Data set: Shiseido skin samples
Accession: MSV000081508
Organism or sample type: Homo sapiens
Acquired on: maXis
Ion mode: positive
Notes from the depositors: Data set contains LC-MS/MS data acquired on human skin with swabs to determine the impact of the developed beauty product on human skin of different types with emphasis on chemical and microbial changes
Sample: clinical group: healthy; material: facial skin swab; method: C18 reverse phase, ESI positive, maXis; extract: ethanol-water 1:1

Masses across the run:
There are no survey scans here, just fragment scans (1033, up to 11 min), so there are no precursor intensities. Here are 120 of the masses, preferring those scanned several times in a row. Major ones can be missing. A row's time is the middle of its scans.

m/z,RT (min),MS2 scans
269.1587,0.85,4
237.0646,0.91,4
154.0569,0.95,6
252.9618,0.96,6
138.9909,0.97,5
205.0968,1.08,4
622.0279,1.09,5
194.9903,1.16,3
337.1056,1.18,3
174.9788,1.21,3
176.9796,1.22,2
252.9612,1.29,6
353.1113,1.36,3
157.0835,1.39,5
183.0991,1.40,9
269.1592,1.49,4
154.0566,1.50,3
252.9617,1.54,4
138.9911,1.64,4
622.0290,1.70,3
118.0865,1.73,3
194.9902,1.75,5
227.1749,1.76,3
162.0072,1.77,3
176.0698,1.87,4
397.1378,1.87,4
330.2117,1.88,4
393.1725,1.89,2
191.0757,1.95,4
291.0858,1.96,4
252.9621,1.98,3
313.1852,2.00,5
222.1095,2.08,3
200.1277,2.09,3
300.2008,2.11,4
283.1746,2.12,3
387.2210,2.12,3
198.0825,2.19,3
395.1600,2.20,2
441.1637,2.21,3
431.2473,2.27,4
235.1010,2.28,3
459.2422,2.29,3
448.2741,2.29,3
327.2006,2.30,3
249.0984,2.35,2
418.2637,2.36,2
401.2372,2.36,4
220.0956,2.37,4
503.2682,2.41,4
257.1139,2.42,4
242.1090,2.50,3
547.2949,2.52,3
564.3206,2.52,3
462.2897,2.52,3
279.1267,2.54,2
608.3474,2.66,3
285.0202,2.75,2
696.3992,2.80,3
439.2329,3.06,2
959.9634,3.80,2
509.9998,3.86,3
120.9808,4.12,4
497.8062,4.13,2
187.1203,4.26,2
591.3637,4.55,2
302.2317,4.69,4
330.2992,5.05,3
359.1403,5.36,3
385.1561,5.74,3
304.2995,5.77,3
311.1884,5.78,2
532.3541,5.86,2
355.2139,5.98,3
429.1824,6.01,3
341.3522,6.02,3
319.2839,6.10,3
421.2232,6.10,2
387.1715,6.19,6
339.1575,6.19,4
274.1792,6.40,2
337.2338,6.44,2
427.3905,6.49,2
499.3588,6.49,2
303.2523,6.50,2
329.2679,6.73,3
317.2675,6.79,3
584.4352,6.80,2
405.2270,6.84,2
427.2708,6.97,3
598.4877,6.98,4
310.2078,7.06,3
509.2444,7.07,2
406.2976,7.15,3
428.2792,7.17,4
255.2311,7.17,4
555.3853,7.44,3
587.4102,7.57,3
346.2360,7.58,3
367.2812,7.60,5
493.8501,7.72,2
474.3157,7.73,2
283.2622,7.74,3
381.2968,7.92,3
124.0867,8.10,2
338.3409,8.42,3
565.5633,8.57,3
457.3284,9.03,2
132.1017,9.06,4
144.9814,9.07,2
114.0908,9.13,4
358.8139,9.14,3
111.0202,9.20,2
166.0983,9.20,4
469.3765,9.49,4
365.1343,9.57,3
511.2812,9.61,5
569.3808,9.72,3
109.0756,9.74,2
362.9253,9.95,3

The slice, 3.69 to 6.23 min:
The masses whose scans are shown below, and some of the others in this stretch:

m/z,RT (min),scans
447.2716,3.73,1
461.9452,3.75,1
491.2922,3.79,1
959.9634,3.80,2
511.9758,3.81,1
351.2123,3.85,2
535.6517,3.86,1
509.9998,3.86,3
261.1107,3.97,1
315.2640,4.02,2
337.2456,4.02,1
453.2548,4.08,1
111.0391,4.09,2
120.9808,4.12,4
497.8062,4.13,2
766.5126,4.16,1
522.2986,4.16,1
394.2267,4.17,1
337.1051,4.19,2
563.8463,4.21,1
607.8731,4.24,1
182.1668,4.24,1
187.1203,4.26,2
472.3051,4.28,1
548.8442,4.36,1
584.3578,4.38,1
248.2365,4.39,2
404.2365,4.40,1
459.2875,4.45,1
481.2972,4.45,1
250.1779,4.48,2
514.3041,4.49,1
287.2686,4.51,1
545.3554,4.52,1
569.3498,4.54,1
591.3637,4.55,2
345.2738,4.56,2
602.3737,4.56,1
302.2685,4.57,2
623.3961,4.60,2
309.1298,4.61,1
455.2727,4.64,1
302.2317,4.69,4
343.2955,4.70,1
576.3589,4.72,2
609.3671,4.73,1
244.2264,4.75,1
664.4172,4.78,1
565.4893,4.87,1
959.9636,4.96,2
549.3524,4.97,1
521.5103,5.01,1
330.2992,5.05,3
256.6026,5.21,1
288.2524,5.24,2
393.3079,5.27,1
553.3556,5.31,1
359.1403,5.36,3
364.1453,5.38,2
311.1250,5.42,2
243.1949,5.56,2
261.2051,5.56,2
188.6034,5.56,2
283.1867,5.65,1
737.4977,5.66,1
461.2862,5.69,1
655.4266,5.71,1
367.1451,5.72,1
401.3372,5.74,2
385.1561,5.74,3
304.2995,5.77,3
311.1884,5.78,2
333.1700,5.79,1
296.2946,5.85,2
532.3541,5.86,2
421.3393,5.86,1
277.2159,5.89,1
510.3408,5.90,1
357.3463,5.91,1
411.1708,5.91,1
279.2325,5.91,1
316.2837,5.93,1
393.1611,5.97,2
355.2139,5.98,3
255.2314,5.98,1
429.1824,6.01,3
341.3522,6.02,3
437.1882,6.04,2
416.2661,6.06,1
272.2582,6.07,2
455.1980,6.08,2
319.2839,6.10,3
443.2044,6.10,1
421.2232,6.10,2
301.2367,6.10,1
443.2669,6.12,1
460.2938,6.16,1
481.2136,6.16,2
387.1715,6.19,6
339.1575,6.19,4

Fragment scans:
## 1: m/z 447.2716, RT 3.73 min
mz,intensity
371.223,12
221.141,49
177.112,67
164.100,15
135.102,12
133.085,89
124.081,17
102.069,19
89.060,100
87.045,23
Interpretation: By mass alone: 89.060 C4H9O2+, 87.045 C4H7O2+. Often a marker: 89.060 (polyethylene glycol unit); isomers are possible. No formula scored well. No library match.

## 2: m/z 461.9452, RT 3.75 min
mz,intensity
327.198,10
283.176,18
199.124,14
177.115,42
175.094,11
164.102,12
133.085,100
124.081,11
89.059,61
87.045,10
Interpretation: By mass alone: 89.059 C4H9O2+, 87.045 C4H7O2+. Often a marker: 89.059 (polyethylene glycol unit); isomers are possible. No formula scored well. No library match.

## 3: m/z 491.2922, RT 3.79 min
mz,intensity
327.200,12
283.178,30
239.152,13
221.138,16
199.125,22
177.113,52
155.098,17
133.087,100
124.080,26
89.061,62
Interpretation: By mass alone: 89.061 C4H9O2+. Often a marker: 89.061 (polyethylene glycol unit); isomers are possible. No formula scored well. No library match.

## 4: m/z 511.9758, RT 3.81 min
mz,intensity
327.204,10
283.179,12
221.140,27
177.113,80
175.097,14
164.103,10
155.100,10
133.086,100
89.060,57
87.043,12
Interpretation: By mass alone: 89.060 C4H9O2+, 87.043 C4H7O2+. Often a marker: 89.060 (polyethylene glycol unit); isomers are possible. No formula scored well. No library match.

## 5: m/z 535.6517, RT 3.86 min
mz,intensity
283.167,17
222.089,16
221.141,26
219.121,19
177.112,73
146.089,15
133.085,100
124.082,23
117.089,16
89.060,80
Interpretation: By mass alone: 89.060 C4H9O2+. Often a marker: 89.060 (polyethylene glycol unit); isomers are possible. No formula scored well. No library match.

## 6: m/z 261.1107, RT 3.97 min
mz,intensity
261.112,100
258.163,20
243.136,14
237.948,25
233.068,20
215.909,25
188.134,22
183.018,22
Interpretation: Ion formula probably C13H18NaO4+. A better scan would help confirm this. Some main peaks are unassigned, so the spectrum may be mixed.

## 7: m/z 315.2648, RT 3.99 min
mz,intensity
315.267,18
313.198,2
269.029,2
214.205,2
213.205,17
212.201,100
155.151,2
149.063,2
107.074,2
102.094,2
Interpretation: Composition C17H35N2O3+; not identified further. A better scan would help confirm this.
Candidates for C17H34N2O3 [M+H]+, with the chance of each:
0.48 2-[3-(decanoylamino)propyl-dimethylazaniumyl]acetate, CCCCCCCCCC(=O)NCCC[N+](C)(C)CC(=O)[O-]
0.52 none of these

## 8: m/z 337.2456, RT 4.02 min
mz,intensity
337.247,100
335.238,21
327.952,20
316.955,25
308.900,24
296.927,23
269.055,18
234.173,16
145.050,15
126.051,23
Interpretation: Ion formula probably C17H34N2NaO3+. A better scan would help confirm this.

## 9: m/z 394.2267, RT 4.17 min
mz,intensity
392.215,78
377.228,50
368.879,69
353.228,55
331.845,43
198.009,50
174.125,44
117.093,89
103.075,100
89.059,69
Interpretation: By mass alone: 117.093 C6H13O2+, 89.059 C4H9O2+. Often a marker: 89.059 (polyethylene glycol unit); isomers are possible. Candidate ion formulas, none certain: C18H36NO6S+, score 0.10. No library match.

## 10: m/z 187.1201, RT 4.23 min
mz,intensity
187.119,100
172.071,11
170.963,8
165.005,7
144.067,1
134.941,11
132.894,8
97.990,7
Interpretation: Composition C10H16N2Na+; not identified further. Another ion of the same compound would help confirm this.

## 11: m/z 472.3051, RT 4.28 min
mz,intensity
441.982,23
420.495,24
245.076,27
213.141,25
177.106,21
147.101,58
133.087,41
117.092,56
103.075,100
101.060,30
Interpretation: Candidate ion formulas, none certain: C21H47NO8P+, score 0.10. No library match.

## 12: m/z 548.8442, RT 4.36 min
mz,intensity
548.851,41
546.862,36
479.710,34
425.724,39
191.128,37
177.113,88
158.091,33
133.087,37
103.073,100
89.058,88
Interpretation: By mass alone: 89.058 C4H9O2+. Often a marker: 89.058 (polyethylene glycol unit); isomers are possible. No formula scored well. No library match.

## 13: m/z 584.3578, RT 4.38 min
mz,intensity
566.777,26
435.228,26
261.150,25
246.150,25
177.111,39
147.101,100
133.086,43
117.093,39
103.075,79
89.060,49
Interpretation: By mass alone: 117.093 C6H13O2+, 89.060 C4H9O2+. Often a marker: 89.060 (polyethylene glycol unit); isomers are possible. Candidate ion formulas, none certain: C34H50NO7+, score 0.16. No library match.

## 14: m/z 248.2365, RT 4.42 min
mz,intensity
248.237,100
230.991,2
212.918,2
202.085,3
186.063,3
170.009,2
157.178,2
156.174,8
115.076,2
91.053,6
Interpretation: Ion formula probably C17H30N+.

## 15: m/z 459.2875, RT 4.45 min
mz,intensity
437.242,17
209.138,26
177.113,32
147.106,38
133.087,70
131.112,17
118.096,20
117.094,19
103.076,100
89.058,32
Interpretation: By mass alone: 118.096 C4H12N3O+, 89.058 C4H9O2+. Often a marker: 89.058 (polyethylene glycol unit); isomers are possible. No formula scored well. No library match.

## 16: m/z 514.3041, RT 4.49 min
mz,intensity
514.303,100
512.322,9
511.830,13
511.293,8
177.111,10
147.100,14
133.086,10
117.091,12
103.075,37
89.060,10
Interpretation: By mass alone: 89.060 C4H9O2+. Often a marker: 89.060 (polyethylene glycol unit); isomers are possible. No formula scored well. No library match.

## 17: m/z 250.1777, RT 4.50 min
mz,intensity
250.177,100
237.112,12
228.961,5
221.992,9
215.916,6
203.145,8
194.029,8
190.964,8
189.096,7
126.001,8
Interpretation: Composition C13H25NNaO2+; not identified further. Another ion of the same compound would help confirm this.

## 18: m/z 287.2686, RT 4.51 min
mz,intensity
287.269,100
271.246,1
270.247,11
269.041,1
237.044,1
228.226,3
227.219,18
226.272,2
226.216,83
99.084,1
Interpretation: Likely formula C16H34N2O2 ([M+H]+, ion C16H35N2O2+). A better scan would help confirm this.
Candidates for C16H34N2O2 [M+H]+, with the chance of each:
0.35 N-[2-(2-hydroxyethylamino)ethyl]dodecanamide, CCCCCCCCCCCC(=O)NCCNCCO
0.65 none of these

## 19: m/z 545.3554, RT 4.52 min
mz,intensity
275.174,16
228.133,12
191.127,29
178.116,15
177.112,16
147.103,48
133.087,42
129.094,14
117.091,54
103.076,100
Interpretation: No formula scored well. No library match.

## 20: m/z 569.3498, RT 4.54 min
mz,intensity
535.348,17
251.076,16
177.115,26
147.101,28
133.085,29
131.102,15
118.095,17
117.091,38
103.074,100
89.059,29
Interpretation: By mass alone: 89.059 C4H9O2+. Often a marker: 89.059 (polyethylene glycol unit); isomers are possible. No formula scored well. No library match.

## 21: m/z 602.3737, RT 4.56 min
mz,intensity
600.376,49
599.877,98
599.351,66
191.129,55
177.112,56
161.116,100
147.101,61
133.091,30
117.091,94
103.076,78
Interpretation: No formula scored well. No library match.

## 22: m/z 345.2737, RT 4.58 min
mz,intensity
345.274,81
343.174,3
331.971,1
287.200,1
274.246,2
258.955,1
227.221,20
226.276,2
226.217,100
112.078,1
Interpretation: Tentatively CCCCCCCCCCCC(=O)NCCN(CCO)CC(=O)O or a related isomer (C18H36N2O4, [M+H]+). Class: Carboxylic acids and derivatives.

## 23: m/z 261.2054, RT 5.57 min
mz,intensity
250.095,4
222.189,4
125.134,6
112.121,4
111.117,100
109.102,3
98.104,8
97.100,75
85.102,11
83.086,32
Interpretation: Fragments: 111.117 C8H15+, 97.100 C7H13+, 85.102 C6H13+, 83.086 C6H11+. Ion formula probably C14H29O4+.

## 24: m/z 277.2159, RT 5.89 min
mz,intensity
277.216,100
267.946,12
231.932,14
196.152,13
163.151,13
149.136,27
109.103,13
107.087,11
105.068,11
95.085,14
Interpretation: Ion formula probably C18H29O2+. A better scan would help confirm this.

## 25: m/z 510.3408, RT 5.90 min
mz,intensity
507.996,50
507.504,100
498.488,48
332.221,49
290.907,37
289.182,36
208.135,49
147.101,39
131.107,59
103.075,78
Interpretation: No formula scored well. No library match.

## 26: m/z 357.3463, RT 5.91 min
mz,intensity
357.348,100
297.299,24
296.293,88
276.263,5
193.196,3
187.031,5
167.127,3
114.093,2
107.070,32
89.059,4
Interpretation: Ion formula probably C21H45N2O2+.
Candidates for C21H44N2O2 [M+H]+, with the chance of each:
0.13 3-(hexadecanoylamino)-N,N-dimethylpropan-1-amine oxide, CCCCCCCCCCCCCCCC(=O)NCCC[N+](C)(C)[O-]
0.08 N-[3-(2-hydroxyethylamino)propyl]hexadecanamide, CCCCCCCCCCCCCCCC(=O)NCCCNCCO
0.04 N-[2-(2-hydroxyethylamino)ethyl]heptadecanamide, CCCCCCCCCCCCCCCCC(=O)NCCNCCO
0.75 none of these

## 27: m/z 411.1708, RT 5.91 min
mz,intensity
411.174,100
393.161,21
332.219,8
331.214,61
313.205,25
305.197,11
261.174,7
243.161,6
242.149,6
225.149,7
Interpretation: Neutral losses: H2O to 393.161, SO3 to 331.214. No formula scored well. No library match.

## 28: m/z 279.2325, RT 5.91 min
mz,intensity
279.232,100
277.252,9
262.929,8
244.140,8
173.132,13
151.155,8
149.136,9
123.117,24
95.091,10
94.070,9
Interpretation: Ion formula probably C18H31O2+.

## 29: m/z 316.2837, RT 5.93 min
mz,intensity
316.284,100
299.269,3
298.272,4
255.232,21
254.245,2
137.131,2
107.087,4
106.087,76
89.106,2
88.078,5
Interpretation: [M+H]+ of C18H37NO3; probably N,N-bis(2-hydroxyethyl)tetradecanamide, CCCCCCCCCCCCCC(=O)N(CCO)CCO or a near isomer. Class: Fatty Acyls.

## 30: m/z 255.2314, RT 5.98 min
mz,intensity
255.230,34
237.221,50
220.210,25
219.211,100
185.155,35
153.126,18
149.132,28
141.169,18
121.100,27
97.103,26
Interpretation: Neutral losses: H2O to 237.221, 2 H2O to 219.211. Likely formula C16H30O2 ([M+H]+, ion C16H31O2+).
Candidates for C16H30O2 [M+H]+, with the chance of each:
0.10 5-hexadecanolide, CCCCCCCCCCCC1CCCC(=O)O1
0.03 9-octyloxonan-2-one, CCCCCCCCC1CCCCCCC(=O)O1
0.87 none of these

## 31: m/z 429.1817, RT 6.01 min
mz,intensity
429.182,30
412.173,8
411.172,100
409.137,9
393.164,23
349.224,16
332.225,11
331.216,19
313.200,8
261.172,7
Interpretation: Neutral losses: H2O to 411.172, 2 H2O to 393.164, SO3 to 349.224. Candidate ion formulas, none certain: C18H29N4O6S+, score 0.09. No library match.

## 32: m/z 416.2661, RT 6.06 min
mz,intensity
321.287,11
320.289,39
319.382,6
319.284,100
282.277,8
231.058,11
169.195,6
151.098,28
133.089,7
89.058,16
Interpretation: Tentatively 2-[2-(2-dodecoxyethoxy)ethoxy]ethyl hydrogen sulfate, CCCCCCCCCCCCOCCOCCOCCOS(=O)(=O)O or a related isomer (C18H38O7S, [M+NH4]+).

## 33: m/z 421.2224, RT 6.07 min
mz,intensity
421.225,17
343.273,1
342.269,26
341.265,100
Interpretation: Comes out with scan 32, and together they fit one molecule, C18H38O7S, as [M+NH4]+ there and [M+Na]+ here. Neutral losses: SO3 to 341.265. [M+Na]+ of C18H38O7S; probably 2-[2-(2-dodecoxyethoxy)ethoxy]ethyl hydrogen sulfate, CCCCCCCCCCCCOCCOCCOCCOS(=O)(=O)O or a near isomer.

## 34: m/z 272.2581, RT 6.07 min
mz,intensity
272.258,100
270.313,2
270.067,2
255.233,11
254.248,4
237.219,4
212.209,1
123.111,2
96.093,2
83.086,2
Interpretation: Appears at about the same time as scan 30, and the two masses fit one molecule, C16H30O2, as [M+H]+ there and [M+NH4]+ here. So this ion is probably C16H34NO2+.

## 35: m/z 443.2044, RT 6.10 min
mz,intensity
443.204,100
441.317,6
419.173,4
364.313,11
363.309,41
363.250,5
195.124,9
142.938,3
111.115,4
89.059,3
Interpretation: Elutes with scan 33, and the two masses fit one molecule, C18H38O7S, as [M+Na]+ there and [M+2Na-H]+ here. Going by this scan only: Neutral losses: SO3 to 363.250. By mass alone: 89.059 C4H9O2+. No formula scored well. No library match.

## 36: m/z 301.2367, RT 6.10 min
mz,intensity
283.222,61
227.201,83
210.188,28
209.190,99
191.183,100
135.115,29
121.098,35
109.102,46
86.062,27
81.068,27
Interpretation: Ion formula probably C17H33O4+. A better scan would help confirm this.

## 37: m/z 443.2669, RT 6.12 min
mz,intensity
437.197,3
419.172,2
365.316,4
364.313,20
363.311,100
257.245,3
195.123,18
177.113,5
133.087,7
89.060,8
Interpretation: Neutral losses: SO3 to 363.311. [M+H]+ of C20H42O8S; probably CCCCCCCCCCCCOCCOCCOCCOCCOS(=O)(=O)O or a near isomer. Class: Organic sulfuric acids and derivatives.

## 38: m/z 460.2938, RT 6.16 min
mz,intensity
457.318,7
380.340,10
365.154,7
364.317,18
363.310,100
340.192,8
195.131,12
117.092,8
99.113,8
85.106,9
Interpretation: Elutes with scan 37, and the two masses fit one molecule, C20H42O8S, as [M+H]+ there and [M+NH4]+ here. Neutral losses: SO3 to 380.340. Tentatively CCCCCCCCCCCCOCCOCCOCCOCCOS(=O)(=O)O or a related isomer (C20H42O8S, [M+NH4]+). Class: Organic sulfuric acids and derivatives. A better scan would help confirm this.

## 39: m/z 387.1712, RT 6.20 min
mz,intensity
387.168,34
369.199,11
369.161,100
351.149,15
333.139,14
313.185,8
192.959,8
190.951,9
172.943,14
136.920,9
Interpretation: Neutral losses: H2O to 369.161, 2 H2O to 351.149, 3 H2O to 333.139. No formula scored well. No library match.

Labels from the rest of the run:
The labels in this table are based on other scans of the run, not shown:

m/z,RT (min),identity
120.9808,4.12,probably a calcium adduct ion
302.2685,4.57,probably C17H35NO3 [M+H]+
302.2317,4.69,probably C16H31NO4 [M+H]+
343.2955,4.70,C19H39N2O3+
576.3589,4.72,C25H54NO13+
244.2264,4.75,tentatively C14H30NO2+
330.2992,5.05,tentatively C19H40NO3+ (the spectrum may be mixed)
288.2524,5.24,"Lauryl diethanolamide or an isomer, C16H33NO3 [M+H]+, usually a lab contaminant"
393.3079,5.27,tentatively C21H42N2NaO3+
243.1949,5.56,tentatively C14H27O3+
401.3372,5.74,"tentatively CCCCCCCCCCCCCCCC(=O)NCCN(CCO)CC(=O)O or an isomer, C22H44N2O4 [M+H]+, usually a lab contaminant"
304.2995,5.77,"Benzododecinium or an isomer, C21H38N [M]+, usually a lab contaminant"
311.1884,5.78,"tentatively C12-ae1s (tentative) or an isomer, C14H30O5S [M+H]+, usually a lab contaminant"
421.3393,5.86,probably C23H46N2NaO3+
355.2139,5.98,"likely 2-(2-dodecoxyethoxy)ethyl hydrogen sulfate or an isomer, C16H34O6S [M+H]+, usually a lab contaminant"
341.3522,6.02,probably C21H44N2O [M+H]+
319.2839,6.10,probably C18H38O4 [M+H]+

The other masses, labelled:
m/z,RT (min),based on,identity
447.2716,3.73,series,"likely a PEG-type polymer or detergent, one of a series 44.026 Da apart in neutral mass"
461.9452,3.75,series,"likely a PEG-type polymer or detergent, one of a series 44.026 Da apart in neutral mass"
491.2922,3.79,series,"likely a PEG-type polymer or detergent, one of a series 44.026 Da apart in neutral mass"
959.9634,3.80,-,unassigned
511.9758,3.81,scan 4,unassigned
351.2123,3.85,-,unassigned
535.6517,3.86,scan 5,unassigned
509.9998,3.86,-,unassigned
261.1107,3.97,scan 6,tentatively C13H18NaO4+ (the spectrum may be mixed)
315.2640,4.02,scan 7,probably C17H35N2O3+
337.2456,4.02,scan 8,tentatively C17H34N2NaO3+
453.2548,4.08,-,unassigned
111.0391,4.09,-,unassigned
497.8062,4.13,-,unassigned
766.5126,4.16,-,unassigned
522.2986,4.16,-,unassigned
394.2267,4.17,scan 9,unassigned
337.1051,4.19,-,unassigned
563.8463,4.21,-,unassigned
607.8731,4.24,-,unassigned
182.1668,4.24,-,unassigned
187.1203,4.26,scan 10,probably C10H16N2Na+
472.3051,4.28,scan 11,unassigned
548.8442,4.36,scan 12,unassigned
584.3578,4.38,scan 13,unassigned
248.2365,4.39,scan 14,tentatively C17H30N+
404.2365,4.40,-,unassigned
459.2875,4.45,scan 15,unassigned
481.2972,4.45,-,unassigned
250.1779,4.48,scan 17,probably C13H25NNaO2+
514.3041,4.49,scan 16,unassigned
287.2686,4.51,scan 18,probably C16H34N2O2 [M+H]+
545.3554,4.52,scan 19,unassigned
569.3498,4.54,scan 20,unassigned
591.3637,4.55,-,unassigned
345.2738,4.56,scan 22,"tentatively CCCCCCCCCCCC(=O)NCCN(CCO)CC(=O)O or an isomer, C18H36N2O4 [M+H]+, usually a lab contaminant"
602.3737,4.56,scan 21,unassigned
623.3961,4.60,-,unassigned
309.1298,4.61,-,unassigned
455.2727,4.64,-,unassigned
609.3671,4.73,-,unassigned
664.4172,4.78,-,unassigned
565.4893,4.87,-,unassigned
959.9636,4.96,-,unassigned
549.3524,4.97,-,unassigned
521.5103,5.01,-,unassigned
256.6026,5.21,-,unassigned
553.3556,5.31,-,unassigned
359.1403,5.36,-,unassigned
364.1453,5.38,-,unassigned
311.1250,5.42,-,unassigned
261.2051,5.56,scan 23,tentatively C14H29O4+
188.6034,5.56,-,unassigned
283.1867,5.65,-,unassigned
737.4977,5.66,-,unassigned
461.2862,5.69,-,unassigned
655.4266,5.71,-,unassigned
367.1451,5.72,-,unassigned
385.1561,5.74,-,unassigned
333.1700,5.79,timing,"probably [M+Na]+ of the molecule that gives 311.1884 (tentatively C12-ae1s (tentative) or an isomer), usually a lab contaminant"
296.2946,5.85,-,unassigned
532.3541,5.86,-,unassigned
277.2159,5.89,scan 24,tentatively C18H29O2+
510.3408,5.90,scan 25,unassigned
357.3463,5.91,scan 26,tentatively C21H45N2O2+
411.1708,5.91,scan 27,unassigned
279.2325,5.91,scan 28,tentatively C18H31O2+
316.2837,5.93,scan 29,"likely N,N-bis(2-hydroxyethyl)tetradecanamide or an isomer, C18H37NO3 [M+H]+, usually a lab contaminant"
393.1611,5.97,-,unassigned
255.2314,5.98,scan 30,probably C16H30O2 [M+H]+
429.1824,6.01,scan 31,unassigned
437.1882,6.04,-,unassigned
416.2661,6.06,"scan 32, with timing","probably [M+NH4]+ of the molecule that gives 421.2232 (C18H38O7S), usually a lab contaminant"
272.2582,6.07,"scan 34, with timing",probably [M+NH4]+ of the molecule that gives 255.2314 (C16H30O2)
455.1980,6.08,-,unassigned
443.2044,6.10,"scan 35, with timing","probably [M+2Na-H]+ of the molecule that gives 421.2232 (C18H38O7S), usually a lab contaminant"
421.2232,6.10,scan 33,"likely 2-[2-(2-dodecoxyethoxy)ethoxy]ethyl hydrogen sulfate or an isomer, C18H38O7S [M+Na]+, usually a lab contaminant"
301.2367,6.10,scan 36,tentatively C17H33O4+
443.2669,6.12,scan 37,"likely CCCCCCCCCCCCOCCOCCOCCOCCOS(=O)(=O)O or an isomer, C20H42O8S [M+H]+, usually a lab contaminant"
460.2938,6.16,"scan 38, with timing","probably [M+NH4]+ of the molecule that gives 443.2669 (likely CCCCCCCCCCCCOCCOCCOCCOCCOS(=O)(=O)O or an isomer), usually a lab contaminant"
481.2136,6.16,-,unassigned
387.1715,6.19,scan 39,unassigned
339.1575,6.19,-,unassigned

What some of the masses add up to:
- At 5.78 min, 2 masses probably come from one molecule, tentatively C12-ae1s (tentative) or an isomer (C14H30O5S), usually a lab contaminant: 311.1884 [M+H]+ and 333.1700 [M+Na]+.
- At 5.98 min, 2 masses probably come from one molecule, C16H30O2: 255.2314 [M+H]+ and 272.2582 [M+NH4]+.
- At 6.10 min, 3 masses probably come from one molecule, likely 2-[2-(2-dodecoxyethoxy)ethoxy]ethyl hydrogen sulfate or an isomer (C18H38O7S), usually a lab contaminant: 421.2232 [M+Na]+, 416.2661 [M+NH4]+ and 443.2044 [M+2Na-H]+.
- At 6.12 min, 2 masses probably come from one molecule, likely CCCCCCCCCCCCOCCOCCOCCOCCOS(=O)(=O)O or an isomer (C20H42O8S), usually a lab contaminant: 443.2669 [M+H]+ and 460.2938 [M+NH4]+.